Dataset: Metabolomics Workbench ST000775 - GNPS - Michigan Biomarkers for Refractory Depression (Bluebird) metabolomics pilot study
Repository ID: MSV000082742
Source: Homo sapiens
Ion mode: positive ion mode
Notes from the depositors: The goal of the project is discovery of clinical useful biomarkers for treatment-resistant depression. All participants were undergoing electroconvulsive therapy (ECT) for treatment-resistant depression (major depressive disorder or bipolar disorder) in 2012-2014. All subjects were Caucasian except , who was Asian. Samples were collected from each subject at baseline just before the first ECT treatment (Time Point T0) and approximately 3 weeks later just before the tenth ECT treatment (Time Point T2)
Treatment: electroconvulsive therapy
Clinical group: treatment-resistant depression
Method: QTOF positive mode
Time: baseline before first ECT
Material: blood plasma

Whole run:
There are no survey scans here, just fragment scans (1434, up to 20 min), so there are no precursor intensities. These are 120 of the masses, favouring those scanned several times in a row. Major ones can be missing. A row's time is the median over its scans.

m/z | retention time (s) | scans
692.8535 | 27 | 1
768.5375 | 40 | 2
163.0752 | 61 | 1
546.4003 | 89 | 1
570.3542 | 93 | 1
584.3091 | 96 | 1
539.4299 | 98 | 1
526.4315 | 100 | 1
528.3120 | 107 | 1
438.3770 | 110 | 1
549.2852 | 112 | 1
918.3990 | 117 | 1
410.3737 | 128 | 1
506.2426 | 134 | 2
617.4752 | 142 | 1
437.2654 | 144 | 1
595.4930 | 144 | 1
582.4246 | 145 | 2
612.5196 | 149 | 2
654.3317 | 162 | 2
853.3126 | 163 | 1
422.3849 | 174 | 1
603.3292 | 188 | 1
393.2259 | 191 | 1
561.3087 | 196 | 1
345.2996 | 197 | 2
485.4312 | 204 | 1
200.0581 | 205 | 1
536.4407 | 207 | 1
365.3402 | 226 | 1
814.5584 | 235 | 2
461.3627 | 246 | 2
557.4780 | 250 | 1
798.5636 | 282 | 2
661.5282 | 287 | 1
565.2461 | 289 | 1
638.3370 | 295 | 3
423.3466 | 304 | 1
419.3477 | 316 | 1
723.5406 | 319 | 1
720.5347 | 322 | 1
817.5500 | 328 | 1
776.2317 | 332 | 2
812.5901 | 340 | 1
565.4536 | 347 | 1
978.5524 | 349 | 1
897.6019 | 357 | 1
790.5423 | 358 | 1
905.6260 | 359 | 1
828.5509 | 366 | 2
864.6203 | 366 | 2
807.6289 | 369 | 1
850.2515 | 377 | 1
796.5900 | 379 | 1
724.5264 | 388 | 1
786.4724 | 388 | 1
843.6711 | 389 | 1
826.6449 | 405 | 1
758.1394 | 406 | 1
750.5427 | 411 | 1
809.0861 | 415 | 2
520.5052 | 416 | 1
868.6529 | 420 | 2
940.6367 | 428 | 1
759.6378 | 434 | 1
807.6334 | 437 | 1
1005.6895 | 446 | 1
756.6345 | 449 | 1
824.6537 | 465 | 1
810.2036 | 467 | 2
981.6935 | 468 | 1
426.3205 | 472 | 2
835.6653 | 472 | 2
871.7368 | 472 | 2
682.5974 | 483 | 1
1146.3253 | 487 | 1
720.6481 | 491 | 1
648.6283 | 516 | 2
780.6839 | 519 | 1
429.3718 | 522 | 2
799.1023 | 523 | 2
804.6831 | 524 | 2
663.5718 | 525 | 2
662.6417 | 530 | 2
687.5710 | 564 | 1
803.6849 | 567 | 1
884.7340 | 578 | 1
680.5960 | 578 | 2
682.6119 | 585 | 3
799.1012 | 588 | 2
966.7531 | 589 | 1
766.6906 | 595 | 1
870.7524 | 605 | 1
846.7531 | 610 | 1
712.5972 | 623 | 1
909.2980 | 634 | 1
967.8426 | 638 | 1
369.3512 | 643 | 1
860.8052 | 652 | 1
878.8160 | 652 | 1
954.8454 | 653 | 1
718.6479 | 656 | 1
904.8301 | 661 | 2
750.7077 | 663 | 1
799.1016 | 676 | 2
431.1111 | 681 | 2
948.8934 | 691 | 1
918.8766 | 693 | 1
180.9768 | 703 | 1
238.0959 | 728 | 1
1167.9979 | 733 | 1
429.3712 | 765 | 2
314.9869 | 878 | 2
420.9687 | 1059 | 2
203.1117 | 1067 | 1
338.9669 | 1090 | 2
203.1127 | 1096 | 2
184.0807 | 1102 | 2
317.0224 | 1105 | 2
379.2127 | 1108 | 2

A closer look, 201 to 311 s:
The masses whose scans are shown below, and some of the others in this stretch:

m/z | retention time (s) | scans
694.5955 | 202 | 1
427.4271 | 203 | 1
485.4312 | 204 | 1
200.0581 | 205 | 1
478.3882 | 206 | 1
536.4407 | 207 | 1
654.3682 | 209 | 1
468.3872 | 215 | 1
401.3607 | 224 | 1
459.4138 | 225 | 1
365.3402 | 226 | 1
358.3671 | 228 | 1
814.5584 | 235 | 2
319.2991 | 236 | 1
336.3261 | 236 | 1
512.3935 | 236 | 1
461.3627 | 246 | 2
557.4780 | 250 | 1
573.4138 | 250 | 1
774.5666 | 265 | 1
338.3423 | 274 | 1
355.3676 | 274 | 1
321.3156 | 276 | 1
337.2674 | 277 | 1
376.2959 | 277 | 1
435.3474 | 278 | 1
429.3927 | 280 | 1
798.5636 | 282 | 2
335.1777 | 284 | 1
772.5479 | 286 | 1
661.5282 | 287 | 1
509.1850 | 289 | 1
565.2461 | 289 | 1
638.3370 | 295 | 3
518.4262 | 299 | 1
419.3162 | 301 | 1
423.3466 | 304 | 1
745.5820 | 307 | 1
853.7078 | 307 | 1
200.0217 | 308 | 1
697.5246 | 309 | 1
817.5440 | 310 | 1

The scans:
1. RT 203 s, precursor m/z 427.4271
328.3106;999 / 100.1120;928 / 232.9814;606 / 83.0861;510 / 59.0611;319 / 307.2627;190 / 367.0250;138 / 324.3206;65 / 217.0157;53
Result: Low-mass fragments fit 100.1120 C6H14N+, 83.0861 C6H11+, 59.0611 C2H7N2+. Formula: undetermined. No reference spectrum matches.

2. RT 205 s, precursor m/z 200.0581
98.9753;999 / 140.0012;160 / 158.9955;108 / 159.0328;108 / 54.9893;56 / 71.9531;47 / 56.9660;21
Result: Likely calcium adduct ion: CaC7H14NO3+.

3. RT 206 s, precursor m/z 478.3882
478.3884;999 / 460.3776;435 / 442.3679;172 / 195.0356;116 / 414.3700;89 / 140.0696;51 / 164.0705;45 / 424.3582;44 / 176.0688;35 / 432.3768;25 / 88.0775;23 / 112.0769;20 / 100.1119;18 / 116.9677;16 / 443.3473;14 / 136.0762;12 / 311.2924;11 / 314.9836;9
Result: Ion formula C29H52NO4+; adduct and structure open.
Fragment ions: 478.3884 C29H52NO4+ precursor; 460.3776 C29H50NO3+ loss of H2O; 442.3679 C29H48NO2+ loss of 2 H2O; 424.3582 C29H46NO+ loss of 3 H2O; 164.0705 C9H10NO2+; 112.0769 C6H10NO+; 100.1119 C6H14N+

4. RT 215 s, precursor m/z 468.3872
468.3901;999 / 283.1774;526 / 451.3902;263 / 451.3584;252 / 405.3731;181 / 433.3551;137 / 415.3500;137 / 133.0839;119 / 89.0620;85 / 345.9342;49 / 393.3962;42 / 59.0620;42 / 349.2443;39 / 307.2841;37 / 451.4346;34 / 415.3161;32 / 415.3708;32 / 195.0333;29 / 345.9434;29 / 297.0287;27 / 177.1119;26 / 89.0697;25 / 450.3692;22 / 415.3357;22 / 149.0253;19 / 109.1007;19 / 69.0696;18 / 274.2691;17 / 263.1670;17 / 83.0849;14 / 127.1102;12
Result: Best ion formula, uncertain: C24H54NO7+. The call may need more than this one scan.

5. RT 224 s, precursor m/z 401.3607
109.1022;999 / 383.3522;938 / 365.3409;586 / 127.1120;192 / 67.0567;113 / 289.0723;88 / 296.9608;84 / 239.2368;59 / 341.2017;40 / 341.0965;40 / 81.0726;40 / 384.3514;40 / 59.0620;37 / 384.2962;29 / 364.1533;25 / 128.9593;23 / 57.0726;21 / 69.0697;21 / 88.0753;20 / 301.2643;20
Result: Ion C24H49O4+, likely [M+H]+ of C24H48O4; structure open.
Fragment ions: 383.3522 C24H47O3+ loss of H2O; 365.3409 C24H45O2+ loss of 2 H2O; 239.2368 C16H31O+ loss of C8H18O3; 127.1120 C8H15O+; 109.1022 C8H13+

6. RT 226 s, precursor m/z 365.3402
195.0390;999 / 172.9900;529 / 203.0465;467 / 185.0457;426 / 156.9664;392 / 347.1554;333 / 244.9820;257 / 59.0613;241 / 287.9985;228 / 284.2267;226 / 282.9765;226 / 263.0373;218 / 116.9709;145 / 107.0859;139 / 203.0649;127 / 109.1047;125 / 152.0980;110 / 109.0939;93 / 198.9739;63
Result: Low-mass fragments fit 107.0859 C8H11+, 59.0613 C2H7N2+. Formula: undetermined. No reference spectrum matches.

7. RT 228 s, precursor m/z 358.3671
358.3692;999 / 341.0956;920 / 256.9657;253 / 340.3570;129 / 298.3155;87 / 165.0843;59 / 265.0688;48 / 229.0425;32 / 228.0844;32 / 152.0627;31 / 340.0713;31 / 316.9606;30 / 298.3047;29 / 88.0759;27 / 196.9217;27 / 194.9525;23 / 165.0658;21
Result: Best ion formula, uncertain: C22H48NO2+. Some main peaks are unassigned, so the spectrum may be mixed.

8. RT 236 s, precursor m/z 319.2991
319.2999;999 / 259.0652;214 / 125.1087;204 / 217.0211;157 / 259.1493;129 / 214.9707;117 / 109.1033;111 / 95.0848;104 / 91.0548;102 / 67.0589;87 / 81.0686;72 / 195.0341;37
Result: Ion formula C22H39O+; adduct and structure open. This ion alone may not settle the call.

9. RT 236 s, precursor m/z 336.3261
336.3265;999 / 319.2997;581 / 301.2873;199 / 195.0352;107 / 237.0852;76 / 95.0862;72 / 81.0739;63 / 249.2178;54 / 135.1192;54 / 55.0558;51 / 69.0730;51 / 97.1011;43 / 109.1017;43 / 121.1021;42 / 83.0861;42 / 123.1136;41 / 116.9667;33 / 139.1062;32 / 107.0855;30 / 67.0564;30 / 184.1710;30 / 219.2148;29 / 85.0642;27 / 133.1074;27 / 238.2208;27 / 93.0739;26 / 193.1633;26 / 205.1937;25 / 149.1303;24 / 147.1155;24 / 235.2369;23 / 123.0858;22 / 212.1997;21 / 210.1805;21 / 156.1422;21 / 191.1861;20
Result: Ion formula C22H42NO+; adduct and structure open.
Fragment ions: 336.3265 C22H42NO+ precursor; 319.2997 C22H39O+ loss of NH3; 184.1710 C11H22NO+ loss of C11H20; 121.1021 C9H13+; 109.1017 C8H13+; 107.0855 C8H11+; 97.1011 C7H13+; 95.0862 C7H11+; 85.0642 C5H9O+; 83.0861 C6H11+

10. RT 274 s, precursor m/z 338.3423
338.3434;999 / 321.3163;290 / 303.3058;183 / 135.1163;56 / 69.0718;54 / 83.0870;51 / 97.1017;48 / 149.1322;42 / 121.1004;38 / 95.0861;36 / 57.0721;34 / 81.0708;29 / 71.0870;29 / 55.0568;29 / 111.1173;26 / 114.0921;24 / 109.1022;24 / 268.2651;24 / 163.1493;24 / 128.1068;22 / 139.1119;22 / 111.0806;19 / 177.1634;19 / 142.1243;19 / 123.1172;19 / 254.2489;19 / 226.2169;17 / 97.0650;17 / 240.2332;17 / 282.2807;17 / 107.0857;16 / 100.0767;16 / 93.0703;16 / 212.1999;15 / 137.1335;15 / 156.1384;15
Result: Ion formula C22H44NO+; adduct and structure open. Class: Fatty Acyls.
Fragment ions: 338.3434 C22H44NO+ precursor; 321.3163 C22H41O+ loss of NH3; 303.3058 C22H39+ loss of H2O + NH3; 282.2807 C18H36NO+ loss of C4H8; 268.2651 C17H34NO+ loss of C5H10; 254.2489 C16H32NO+ loss of C6H12; 240.2332 C15H30NO+ loss of C7H14; 226.2169 C14H28NO+ loss of C8H16; 177.1634 C13H21+; 163.1493 C12H19+; 156.1384 C9H18NO+ loss of C13H26; 149.1322 C11H17+; 139.1119 C9H15O+ loss of C13H29N; 137.1335 C10H17+; 135.1163 C10H15+; 128.1068 C7H14NO+; 123.1172 C9H15+; 114.0921 C6H12NO+; 111.1173 C8H15+; 111.0806 C7H11O+; 109.1022 C8H13+; 107.0857 C8H11+; 100.0767 C5H10NO+; 97.1017 C7H13+; 97.0650 C6H9O+; 95.0861 C7H11+; 93.0703 C7H9+; 81.0708 C6H9+

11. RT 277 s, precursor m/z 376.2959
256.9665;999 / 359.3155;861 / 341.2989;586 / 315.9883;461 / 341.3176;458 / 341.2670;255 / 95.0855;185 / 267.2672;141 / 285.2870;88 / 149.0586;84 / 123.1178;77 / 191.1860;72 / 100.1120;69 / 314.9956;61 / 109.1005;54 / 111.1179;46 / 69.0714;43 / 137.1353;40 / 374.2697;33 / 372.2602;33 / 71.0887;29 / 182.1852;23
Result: Low-mass fragments fit 123.1178 C9H15+, 100.1120 C6H14N+, 95.0855 C7H11+. Formula: undetermined. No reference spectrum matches.

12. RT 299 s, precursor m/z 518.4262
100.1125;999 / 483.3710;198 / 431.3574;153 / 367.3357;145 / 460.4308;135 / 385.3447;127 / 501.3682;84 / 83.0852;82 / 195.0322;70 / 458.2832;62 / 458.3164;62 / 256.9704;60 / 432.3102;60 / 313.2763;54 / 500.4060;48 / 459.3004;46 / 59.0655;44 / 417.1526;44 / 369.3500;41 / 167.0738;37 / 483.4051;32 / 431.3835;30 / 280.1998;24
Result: Low-mass fragments fit 100.1125 C6H14N+, 83.0852 C6H11+. Formula: undetermined. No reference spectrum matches.

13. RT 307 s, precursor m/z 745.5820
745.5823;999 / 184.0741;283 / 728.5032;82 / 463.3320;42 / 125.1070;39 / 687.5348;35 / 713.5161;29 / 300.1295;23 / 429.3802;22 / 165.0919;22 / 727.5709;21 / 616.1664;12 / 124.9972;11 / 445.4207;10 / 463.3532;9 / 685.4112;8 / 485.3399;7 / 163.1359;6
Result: Probably SM 36:2;O3, C41H81N2O7P, as [M+H]+.
Fragment ions: 745.5823 C41H82N2O7P+ precursor; 687.5348 C39H76O7P+ loss of C2H6N2; 463.3320 C23H48N2O5P+; 184.0741 C5H15NO4P+; 165.0919 C10H13O2+; 125.1070 C7H13N2+

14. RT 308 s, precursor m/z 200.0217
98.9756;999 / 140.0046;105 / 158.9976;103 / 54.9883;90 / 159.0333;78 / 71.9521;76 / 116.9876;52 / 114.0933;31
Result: Likely calcium adduct ion: CaC6H10NO4+.

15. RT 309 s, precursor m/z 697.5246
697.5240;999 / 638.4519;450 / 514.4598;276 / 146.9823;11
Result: [M+Na]+ of SM 32:1;O2, C37H75N2O6P.
Fragment ions: 697.5240 C37H75N2NaO6P+ precursor; 638.4519 C34H66NNaO6P+ loss of C3H9N; 514.4598 C32H61NNaO2+ loss of C5H14NO4P

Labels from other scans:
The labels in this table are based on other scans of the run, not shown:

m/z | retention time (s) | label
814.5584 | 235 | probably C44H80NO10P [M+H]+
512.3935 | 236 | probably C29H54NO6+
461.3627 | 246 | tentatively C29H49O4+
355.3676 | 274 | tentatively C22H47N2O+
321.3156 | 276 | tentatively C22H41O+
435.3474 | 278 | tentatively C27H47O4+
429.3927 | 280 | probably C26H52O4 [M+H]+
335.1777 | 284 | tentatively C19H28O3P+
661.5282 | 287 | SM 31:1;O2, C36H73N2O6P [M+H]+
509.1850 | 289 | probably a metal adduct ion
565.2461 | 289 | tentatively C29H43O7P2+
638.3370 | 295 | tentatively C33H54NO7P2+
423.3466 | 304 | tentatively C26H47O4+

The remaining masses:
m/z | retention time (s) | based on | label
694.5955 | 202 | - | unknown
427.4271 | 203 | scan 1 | unknown
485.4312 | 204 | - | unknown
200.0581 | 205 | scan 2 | probably a calcium adduct ion
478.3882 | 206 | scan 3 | C29H52NO4+
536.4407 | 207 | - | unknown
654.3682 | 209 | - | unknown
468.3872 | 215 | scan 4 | tentatively C24H54NO7+
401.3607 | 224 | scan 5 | probably C24H48O4 [M+H]+
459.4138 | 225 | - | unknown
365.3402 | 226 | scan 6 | unknown
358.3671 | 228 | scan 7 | tentatively C22H48NO2+ (the spectrum may be mixed)
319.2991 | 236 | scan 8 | probably C22H39O+
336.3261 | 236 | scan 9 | C22H42NO+
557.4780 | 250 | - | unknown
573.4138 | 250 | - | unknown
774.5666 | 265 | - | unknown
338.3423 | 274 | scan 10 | C22H44NO+
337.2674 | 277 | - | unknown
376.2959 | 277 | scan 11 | unknown
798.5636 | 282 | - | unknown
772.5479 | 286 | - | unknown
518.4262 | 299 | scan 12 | unknown
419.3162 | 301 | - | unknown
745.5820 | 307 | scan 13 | likely SM 36:2;O3, C41H81N2O7P [M+H]+
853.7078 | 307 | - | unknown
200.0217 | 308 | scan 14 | probably a calcium adduct ion
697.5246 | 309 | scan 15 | SM 32:1;O2, C37H75N2O6P [M+Na]+
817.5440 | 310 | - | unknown